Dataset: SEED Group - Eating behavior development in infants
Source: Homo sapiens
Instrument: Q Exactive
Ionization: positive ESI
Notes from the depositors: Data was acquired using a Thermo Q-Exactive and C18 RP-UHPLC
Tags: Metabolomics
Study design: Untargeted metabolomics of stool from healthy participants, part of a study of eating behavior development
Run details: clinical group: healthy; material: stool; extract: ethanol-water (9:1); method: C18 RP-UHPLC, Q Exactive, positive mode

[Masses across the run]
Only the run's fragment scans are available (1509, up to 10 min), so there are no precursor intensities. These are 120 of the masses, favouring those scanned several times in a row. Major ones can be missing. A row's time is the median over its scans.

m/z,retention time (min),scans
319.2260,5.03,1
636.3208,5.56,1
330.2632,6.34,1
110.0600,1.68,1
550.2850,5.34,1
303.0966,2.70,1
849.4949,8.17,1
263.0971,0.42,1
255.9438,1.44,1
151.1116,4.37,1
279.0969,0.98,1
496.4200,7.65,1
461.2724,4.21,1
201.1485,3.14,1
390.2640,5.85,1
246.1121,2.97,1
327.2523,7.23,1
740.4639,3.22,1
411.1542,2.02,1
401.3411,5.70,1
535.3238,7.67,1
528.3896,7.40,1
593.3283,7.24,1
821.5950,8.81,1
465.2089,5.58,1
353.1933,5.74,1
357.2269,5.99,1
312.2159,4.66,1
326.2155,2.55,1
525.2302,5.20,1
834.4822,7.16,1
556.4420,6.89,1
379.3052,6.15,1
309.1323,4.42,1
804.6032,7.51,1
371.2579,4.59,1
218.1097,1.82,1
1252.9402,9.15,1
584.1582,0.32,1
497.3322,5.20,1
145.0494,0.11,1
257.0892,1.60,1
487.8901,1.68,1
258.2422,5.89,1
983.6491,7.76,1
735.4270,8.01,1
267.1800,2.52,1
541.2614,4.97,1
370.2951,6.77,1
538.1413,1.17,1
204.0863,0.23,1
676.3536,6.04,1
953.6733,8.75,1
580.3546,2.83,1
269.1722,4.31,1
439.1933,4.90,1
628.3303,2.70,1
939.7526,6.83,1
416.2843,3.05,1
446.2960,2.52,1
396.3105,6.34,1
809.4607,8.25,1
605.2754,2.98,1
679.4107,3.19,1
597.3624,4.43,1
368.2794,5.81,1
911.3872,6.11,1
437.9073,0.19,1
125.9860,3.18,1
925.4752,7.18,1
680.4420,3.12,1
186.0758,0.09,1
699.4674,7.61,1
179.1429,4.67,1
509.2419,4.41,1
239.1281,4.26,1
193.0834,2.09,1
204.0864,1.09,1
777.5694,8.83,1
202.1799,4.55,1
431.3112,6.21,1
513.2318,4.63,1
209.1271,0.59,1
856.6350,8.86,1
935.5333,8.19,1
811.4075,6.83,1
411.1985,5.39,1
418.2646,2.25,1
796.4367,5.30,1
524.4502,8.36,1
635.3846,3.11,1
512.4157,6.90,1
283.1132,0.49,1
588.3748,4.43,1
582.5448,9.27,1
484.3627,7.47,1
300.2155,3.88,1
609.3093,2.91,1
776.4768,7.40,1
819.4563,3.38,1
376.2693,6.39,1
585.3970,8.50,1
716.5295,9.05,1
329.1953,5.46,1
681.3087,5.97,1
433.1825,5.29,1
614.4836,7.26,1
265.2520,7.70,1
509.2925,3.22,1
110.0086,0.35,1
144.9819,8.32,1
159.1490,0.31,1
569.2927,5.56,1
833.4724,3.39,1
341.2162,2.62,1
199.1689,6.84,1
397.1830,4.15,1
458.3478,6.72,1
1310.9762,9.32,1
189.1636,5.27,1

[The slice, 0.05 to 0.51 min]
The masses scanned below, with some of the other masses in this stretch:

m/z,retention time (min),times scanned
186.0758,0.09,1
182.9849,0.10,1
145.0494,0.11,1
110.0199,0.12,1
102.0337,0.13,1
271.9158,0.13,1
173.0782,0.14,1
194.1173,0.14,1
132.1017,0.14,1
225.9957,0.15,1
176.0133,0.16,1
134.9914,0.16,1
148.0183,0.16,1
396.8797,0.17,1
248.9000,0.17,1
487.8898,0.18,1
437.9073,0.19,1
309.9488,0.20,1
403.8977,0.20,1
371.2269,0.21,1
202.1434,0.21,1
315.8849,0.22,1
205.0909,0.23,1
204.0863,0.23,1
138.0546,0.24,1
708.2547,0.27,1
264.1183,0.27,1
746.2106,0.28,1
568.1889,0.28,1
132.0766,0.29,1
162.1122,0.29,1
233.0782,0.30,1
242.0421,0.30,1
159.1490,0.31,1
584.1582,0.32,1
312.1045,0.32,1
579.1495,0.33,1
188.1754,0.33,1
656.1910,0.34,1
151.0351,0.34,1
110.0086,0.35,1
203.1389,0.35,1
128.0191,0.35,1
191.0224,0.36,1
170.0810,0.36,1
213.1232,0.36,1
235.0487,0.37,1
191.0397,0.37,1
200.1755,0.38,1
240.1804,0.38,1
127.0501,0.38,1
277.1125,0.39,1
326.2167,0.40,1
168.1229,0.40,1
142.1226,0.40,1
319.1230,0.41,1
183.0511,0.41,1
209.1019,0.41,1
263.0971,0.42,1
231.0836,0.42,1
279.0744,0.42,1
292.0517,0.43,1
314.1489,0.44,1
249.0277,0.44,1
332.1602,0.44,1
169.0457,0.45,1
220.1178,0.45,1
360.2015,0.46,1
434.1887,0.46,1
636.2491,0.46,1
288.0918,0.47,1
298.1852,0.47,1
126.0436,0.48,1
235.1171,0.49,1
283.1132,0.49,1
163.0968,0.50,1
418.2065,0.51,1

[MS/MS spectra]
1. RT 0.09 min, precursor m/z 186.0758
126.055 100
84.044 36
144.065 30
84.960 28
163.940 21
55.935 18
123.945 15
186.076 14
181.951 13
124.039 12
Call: Composition C8H12NO4+; not identified further.
Ranked candidates for C8H13NO5 [M+H-H2O]+: CC(=O)NC1C2OCC(O2)C(O)C1O 0.17 | not listed 0.83
Peaks: 186.076 C8H12NO4+ precursor | 144.065 C6H10NO3+ loss of C2H2O | 126.055 C6H8NO2+ loss of C2H4O2 | 124.039 C6H6NO2+ loss of C2H6O2 | 84.044 C4H6NO+

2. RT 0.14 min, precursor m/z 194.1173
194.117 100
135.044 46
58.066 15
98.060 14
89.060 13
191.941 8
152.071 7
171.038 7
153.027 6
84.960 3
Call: Composition C11H16NO2+; not identified further.
Ranked candidates for C11H16NO2 [M]+: C[N+](C)(C)CC(=O)c1ccc(O)cc1 (in silico) 0.06 | (4-carboxyphenyl)methyl-trimethylazanium, C[N+](C)(C)Cc1ccc(C(=O)O)cc1 0.04 | not listed 0.90
Peaks: 194.117 C11H16NO2+ precursor | 152.071 C8H10NO2+ loss of C3H6 | 135.044 C8H7O2+ loss of C3H9N | 98.060 C5H8NO+ loss of C6H8O | 58.066 C3H8N+

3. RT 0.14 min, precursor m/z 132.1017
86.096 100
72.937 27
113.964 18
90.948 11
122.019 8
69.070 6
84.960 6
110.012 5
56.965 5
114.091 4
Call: Likely formula C6H13NO2 ([M+H]+, ion C6H14NO2+). Class: Carboxylic acids and derivatives.
Ranked candidates for C6H13NO2 [M+H]+: Leucine, CC(C)CC(N)C(=O)O 0.25 | Isoleucine, CCC(C)C(N)C(=O)O 0.12 | Norleucine, CCCCC(N)C(=O)O 0.05 | not listed 0.58
Peaks: 114.091 C6H12NO+ loss of H2O | 86.096 C5H12N+ loss of CH2O2 | 69.070 C5H9+ loss of CH5NO2

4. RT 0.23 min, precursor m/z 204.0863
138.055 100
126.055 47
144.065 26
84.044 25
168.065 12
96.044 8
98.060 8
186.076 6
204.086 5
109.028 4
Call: Composition C8H14NO5+; not identified further. Class: Organooxygen compounds. Possibly formed in the source.
Peaks: 204.086 C8H14NO5+ precursor | 186.076 C8H12NO4+ loss of H2O | 168.065 C8H10NO3+ loss of 2 H2O | 144.065 C6H10NO3+ loss of C2H4O2 | 138.055 C7H8NO2+ | 126.055 C6H8NO2+ loss of C2H6O3 | 109.028 C6H5O2+ | 98.060 C5H8NO+ | 96.044 C5H6NO+ | 84.044 C4H6NO+

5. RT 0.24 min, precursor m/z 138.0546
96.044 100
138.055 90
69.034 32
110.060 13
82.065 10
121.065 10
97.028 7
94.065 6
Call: Composition C7H8NO2+; not identified further. Possibly formed in the source.
Peaks: 138.055 C7H8NO2+ precursor | 110.060 C6H8NO+ loss of CO | 97.028 C5H5O2+ loss of C2H3N | 96.044 C5H6NO+ loss of C2H2O | 94.065 C6H8N+ loss of CO2 | 82.065 C5H8N+ loss of C2O2 | 69.034 C4H5O+ loss of C3H3NO

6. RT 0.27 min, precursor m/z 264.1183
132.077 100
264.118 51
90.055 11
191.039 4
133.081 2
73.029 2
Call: Likely formula C9H17N3O6 ([M+H]+, ion C9H18N3O6+). Class: Carboxylic acids and derivatives.
Ranked candidates for C9H17N3O6 [M+H]+: Creatine riboside, CN(CC(=O)O)C(N)=NC1OC(CO)C(O)C1O 0.50 | CN(CC(=O)OC1OCC(O)C(O)C1O)C(=N)N (in silico) 0.03 | not listed 0.47
Peaks: 264.118 C9H18N3O6+ precursor | 132.077 C4H10N3O2+ | 90.055 C3H8NO2+

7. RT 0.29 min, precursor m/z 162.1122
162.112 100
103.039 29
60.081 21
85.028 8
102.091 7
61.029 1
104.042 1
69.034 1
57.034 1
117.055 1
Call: Composition C7H16NO3+; not identified further.
Peaks: 162.112 C7H16NO3+ precursor | 103.039 C4H7O3+ loss of C3H9N | 102.091 C5H12NO+ loss of C2H4O2 | 85.028 C4H5O2+ | 61.029 C2H5O2+ | 60.081 C3H10N+

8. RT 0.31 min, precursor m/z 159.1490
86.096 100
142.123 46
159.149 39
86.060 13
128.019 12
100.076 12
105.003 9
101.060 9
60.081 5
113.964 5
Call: Putatively C3:0 Cadaverine (C8H18N2O, [M+H]+): CCC(=O)NCCCCCN.
Peaks: 159.149 C8H19N2O+ precursor | 142.123 C8H16NO+ loss of NH3 | 100.076 C5H10NO+ loss of C3H9N | 86.096 C5H12N+ loss of C3H7NO | 86.060 C4H8NO+ loss of C4H11N | 60.081 C3H10N+ loss of C5H9NO

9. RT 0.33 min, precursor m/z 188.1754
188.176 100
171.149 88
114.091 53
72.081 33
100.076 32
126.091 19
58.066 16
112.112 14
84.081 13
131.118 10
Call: [M+H]+ of C9H21N3O: N8-Acetylspermidine, CC(=O)NCCCCNCCCN. Class: Carboximidic acids and derivatives.
Ranked candidates for C9H21N3O [M+H]+: N8-Acetylspermidine, CC(=O)NCCCCNCCCN 0.95 | not listed 0.05
Peaks: 188.176 C9H22N3O+ precursor | 171.149 C9H19N2O+ loss of NH3 | 131.118 C6H15N2O+ loss of C3H7N | 114.091 C6H12NO+ loss of C3H10N2 | 112.112 C7H14N+ loss of C2H8N2O | 100.076 C5H10NO+ loss of C4H12N2 | 84.081 C5H10N+ | 72.081 C4H10N+ | 58.066 C3H8N+

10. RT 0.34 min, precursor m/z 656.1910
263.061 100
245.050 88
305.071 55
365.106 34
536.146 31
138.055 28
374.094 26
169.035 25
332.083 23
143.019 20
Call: Ranked ion formulas (unconfirmed): C27H34N3O16+ 0.13. By mass alone: 138.055 C7H8NO2+.

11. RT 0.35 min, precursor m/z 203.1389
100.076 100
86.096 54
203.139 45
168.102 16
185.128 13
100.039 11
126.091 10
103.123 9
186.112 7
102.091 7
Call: Composition C9H19N2O3+; not identified further.
Peaks: 203.139 C9H19N2O3+ precursor | 186.112 C9H16NO3+ loss of NH3 | 185.128 C9H17N2O2+ loss of H2O | 168.102 C9H14NO2+ loss of H2O + NH3 | 126.091 C7H12NO+ loss of C2H7NO2 | 103.123 C5H15N2+ | 102.091 C5H12NO+ | 100.076 C5H10NO+ | 100.039 C4H6NO2+ | 86.096 C5H12N+

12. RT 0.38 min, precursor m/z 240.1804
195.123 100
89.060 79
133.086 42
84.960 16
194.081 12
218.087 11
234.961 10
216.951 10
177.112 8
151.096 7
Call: [M+NH4]+ of C10H22O5; best candidate, uncertain: 3,6,9,12-Tetraoxatetradecan-1-ol, CCOCCOCCOCCOCCO. Class: Organooxygen compounds.
Ranked candidates for C10H22O5 [M+NH4]+: 3,6,9,12-Tetraoxatetradecan-1-ol, CCOCCOCCOCCOCCO 0.70 | not listed 0.30
Peaks: 195.123 C8H19O5+ loss of C2H7N | 177.112 C8H17O4+ | 151.096 C6H15O4+ loss of C4H11NO | 89.060 C4H9O2+

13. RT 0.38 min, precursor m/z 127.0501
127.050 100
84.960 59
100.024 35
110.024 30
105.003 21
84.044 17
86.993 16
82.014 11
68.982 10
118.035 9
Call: Likely Thymine, Cc1cnc(O)nc1O (C5H6N2O2, [M+H]+).

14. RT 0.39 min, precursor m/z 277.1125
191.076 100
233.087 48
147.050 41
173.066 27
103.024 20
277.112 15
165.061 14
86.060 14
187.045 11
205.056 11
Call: By mass alone: 86.060 C4H8NO+.

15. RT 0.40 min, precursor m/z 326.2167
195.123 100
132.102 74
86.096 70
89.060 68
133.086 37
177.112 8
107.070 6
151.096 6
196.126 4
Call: Tentative composition C14H32NO7+. Another ion of the same compound would help confirm this.
Peaks: 195.123 C8H19O5+ | 177.112 C8H17O4+ | 151.096 C6H15O4+ | 132.102 C6H14NO2+ | 107.070 C4H11O3+ | 89.060 C4H9O2+ | 86.096 C5H12N+

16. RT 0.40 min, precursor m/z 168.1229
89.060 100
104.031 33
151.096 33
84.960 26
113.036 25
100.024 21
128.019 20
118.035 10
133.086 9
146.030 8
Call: [M+NH4]+ of C6H14O4; best candidate, uncertain: Triethylene glycol, OCCOCCOCCO. Class: Organooxygen compounds.
Ranked candidates for C6H14O4 [M+NH4]+: Triethylene glycol, OCCOCCOCCO 0.69 | 1-[1-(1-hydroxyethoxy)ethoxy]ethanol, CC(O)OC(C)OC(C)O 0.04 | not listed 0.27
Peaks: 151.096 C6H15O4+ loss of NH3 | 89.060 C4H9O2+

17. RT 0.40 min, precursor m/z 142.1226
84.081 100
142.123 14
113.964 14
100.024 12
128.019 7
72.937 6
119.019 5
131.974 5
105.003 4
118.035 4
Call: Tentative composition C8H16NO+.
Peaks: 142.123 C8H16NO+ precursor | 84.081 C5H10N+ loss of C3H6O

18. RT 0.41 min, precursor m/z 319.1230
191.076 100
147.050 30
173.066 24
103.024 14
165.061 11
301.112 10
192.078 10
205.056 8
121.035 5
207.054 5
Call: Losses from the precursor: H2O to 301.112, C6H10O4 to 173.066.

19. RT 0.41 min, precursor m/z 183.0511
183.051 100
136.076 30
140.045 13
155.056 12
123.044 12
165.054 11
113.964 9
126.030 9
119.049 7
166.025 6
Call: Likely formula C6H6N4O3 ([M+H]+, ion C6H7N4O3+).

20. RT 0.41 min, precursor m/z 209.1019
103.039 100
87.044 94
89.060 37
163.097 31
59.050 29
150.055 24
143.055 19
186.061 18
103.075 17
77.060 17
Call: Composition C8H17O6+; not identified further.
Peaks: 163.097 C7H15O4+ loss of CH2O2 | 103.075 C5H11O2+ | 103.039 C4H7O3+ | 89.060 C4H9O2+ | 87.044 C4H7O2+ | 77.060 C3H9O2+ | 59.050 C3H7O+

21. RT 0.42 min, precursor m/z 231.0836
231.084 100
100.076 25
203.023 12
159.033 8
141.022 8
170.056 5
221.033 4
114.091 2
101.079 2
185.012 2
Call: Tentative composition C8H16NaO6+. Another ion of the same compound would help confirm this.

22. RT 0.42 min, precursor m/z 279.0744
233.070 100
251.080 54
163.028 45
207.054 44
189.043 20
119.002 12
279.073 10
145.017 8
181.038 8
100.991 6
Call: Reads as metal adduct ion.

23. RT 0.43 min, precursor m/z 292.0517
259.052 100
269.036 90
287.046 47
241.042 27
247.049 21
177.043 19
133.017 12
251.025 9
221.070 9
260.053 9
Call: Reads as metal adduct ion.

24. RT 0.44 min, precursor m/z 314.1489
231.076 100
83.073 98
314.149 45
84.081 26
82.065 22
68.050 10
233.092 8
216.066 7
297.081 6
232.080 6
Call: Tentative composition C17H20N3O3+.
Peaks: 314.149 C17H20N3O3+ precursor | 233.092 C12H13N2O3+ loss of C5H7N | 231.076 C12H11N2O3+ loss of C5H9N | 216.066 C12H10NO3+ loss of C5H10N2 | 84.081 C5H10N+ | 82.065 C5H8N+ | 68.050 C4H6N+

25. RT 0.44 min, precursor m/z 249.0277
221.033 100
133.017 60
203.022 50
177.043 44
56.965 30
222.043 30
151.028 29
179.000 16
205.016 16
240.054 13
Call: Reads as calcium adduct ion (CaC7H13O7+).

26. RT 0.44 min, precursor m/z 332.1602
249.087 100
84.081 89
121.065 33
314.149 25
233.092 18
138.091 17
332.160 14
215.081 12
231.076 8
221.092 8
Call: Likely formula C17H21N3O4 ([M+H]+, ion C17H22N3O4+).
Peaks: 332.160 C17H22N3O4+ precursor | 314.149 C17H20N3O3+ loss of H2O | 249.087 C12H13N2O4+ loss of C5H9N | 233.092 C12H13N2O3+ loss of C5H9NO | 231.076 C12H11N2O3+ | 221.092 C11H13N2O3+ | 215.081 C12H11N2O2+ | 138.091 C8H12NO+ | 121.065 C8H9O+ | 84.081 C5H10N+

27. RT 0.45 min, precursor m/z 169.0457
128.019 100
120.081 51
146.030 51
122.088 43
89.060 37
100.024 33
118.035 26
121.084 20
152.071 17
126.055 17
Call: Reads as magnesium adduct ion (MgC5H9N2O3+). This scan alone may not settle the call.

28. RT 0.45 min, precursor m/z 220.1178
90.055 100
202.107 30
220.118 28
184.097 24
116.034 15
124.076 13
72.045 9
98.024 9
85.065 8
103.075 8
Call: pantothenic acid, C9H17NO5, [M+H]+, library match (level 2). SMILES O=C(NCCC(=O)O)C(O)C(C)(C)CO. (Organooxygen compounds).
Peaks: 220.118 C9H18NO5+ precursor | 202.107 C9H16NO4+ loss of H2O | 184.097 C9H14NO3+ loss of 2 H2O | 124.076 C7H10NO+ | 116.034 C4H6NO3+ | 103.075 C5H11O2+ | 98.024 C4H4NO2+ | 90.055 C3H8NO2+ | 85.065 C5H9O+ | 72.045 C3H6NO+

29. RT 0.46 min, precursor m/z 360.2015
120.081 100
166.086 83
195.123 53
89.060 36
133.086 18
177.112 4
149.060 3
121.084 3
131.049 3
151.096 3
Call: Ranked ion formulas (unconfirmed): C17H30NO7+ 0.85. If C17H30NO7+: assigned ions: 195.123 C8H19O5+, 177.112 C8H17O4+, 166.086 C9H12NO2+, 89.060 C4H9O2+.

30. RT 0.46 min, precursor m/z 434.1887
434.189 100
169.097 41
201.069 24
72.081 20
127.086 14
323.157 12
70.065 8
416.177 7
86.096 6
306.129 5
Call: Likely formula C17H31N5O4S2 ([M+H]+, ion C17H32N5O4S2+). Class: Carboxylic acids and derivatives.
Peaks: 434.189 C17H32N5O4S2+ precursor | 416.177 C17H30N5O3S2+ loss of H2O | 323.157 C12H27N4O2S2+ | 306.129 C12H24N3O2S2+ | 169.097 C8H13N2O2+ | 127.086 C6H11N2O+ | 86.096 C5H12N+ | 72.081 C4H10N+ | 70.065 C4H8N+

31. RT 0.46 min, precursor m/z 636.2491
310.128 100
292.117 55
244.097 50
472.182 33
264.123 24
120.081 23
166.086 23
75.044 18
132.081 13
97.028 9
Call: Composition C27H42NO16+; not identified further. Class: Organooxygen compounds.
Peaks: 472.182 C21H30NO11+ | 310.128 C15H20NO6+ | 292.117 C15H18NO5+ | 264.123 C14H18NO4+ | 244.097 C14H14NO3+ | 166.086 C9H12NO2+ | 132.081 C9H10N+ | 120.081 C8H10N+ | 97.028 C5H5O2+ | 75.044 C3H7O2+

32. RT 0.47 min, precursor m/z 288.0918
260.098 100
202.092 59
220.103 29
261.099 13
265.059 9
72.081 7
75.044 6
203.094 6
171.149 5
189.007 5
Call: Losses from the precursor: CO to 260.098, C3H2O3 to 202.092. By mass alone: 75.044 C3H7O2+, 72.081 C4H10N+.

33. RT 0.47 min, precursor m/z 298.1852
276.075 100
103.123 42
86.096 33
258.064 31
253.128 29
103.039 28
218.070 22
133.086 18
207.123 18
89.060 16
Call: Composition C12H28NO7+; not identified further. This scan alone may not settle the call. Much of the strong signal is not assigned to this ion.

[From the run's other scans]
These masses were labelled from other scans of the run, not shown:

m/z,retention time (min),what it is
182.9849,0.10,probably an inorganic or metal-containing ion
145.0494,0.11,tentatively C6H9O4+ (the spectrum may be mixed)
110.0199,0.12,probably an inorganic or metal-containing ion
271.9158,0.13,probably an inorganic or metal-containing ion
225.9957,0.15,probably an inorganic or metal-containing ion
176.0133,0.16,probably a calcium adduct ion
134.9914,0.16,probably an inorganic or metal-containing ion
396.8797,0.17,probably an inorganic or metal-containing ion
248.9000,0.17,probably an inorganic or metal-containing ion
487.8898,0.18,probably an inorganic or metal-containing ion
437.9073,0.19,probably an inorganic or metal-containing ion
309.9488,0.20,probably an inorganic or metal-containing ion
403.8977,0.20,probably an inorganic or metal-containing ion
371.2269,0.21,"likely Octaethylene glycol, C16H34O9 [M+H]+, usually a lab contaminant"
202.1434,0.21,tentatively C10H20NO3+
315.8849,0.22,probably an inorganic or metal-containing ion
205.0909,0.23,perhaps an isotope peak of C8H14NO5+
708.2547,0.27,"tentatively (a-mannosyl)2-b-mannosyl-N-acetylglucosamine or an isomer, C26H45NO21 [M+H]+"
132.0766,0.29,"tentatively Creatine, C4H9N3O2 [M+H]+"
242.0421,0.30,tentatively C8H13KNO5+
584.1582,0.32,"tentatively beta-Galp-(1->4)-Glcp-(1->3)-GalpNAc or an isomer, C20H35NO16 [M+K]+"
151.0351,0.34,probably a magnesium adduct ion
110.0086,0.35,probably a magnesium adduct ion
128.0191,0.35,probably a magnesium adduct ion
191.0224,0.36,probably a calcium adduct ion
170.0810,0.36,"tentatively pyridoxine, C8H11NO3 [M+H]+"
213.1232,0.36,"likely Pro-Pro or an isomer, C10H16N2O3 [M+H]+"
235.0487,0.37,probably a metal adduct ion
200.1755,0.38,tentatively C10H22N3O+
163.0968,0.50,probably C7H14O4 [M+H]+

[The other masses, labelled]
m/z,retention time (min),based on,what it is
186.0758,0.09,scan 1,C8H12NO4+
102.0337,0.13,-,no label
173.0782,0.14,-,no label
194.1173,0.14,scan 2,C11H16NO2+
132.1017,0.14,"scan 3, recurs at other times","probably C6H13NO2 [M+H]+ (perhaps background, or a peak's tail)"
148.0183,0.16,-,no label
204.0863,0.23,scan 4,C8H14NO5+
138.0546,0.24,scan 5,C7H8NO2+
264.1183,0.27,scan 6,probably C9H17N3O6 [M+H]+
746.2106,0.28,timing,probably [M+K]+ of the molecule that gives 708.2547 (tentatively (a-mannosyl)2-b-mannosyl-N-acetylglucosamine or an isomer)
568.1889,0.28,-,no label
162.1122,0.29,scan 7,C7H16NO3+
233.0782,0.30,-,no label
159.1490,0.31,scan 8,"putatively C3:0 Cadaverine, C8H18N2O [M+H]+"
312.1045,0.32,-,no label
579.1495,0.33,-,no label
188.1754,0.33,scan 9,"N8-Acetylspermidine, C9H21N3O [M+H]+"
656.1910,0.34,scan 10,no label
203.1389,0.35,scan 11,C9H19N2O3+
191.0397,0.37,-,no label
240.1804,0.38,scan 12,"tentatively 3,6,9,12-Tetraoxatetradecan-1-ol, C10H22O5 [M+NH4]+, usually a lab contaminant"
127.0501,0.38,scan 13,"likely Thymine, C5H6N2O2 [M+H]+"
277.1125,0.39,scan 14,no label
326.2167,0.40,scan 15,tentatively C14H32NO7+
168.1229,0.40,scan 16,"tentatively Triethylene glycol, C6H14O4 [M+NH4]+, usually a lab contaminant"
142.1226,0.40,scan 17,tentatively C8H16NO+
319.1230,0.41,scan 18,no label
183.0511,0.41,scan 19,probably C6H6N4O3 [M+H]+
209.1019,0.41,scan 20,C8H17O6+
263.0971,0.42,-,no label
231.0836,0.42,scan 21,tentatively C8H16NaO6+
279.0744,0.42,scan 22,probably a metal adduct ion
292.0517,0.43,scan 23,probably a metal adduct ion
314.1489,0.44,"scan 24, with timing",probably [M+H-H2O]+ of the molecule that gives 332.1602 (C17H21N3O4)
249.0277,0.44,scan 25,probably a calcium adduct ion
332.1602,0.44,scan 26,probably C17H21N3O4 [M+H]+
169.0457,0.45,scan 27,probably a magnesium adduct ion
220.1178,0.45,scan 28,"putatively pantothenic acid, C9H17NO5 [M+H]+"
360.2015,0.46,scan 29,no label
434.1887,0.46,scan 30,probably C17H31N5O4S2 [M+H]+
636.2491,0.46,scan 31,C27H42NO16+
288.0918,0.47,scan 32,no label
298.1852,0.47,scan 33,probably C12H28NO7+ (the spectrum may be mixed)
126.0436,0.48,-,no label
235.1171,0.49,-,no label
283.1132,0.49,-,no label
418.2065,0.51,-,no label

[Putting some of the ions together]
- At 0.27 min, 2 masses probably come from one molecule, tentatively (a-mannosyl)2-b-mannosyl-N-acetylglucosamine or an isomer (C26H45NO21): 708.2547 [M+H]+ and 746.2106 [M+K]+.
- At 0.44 min, 2 masses probably come from one molecule, C17H21N3O4: 332.1602 [M+H]+ and 314.1489 [M+H-H2O]+.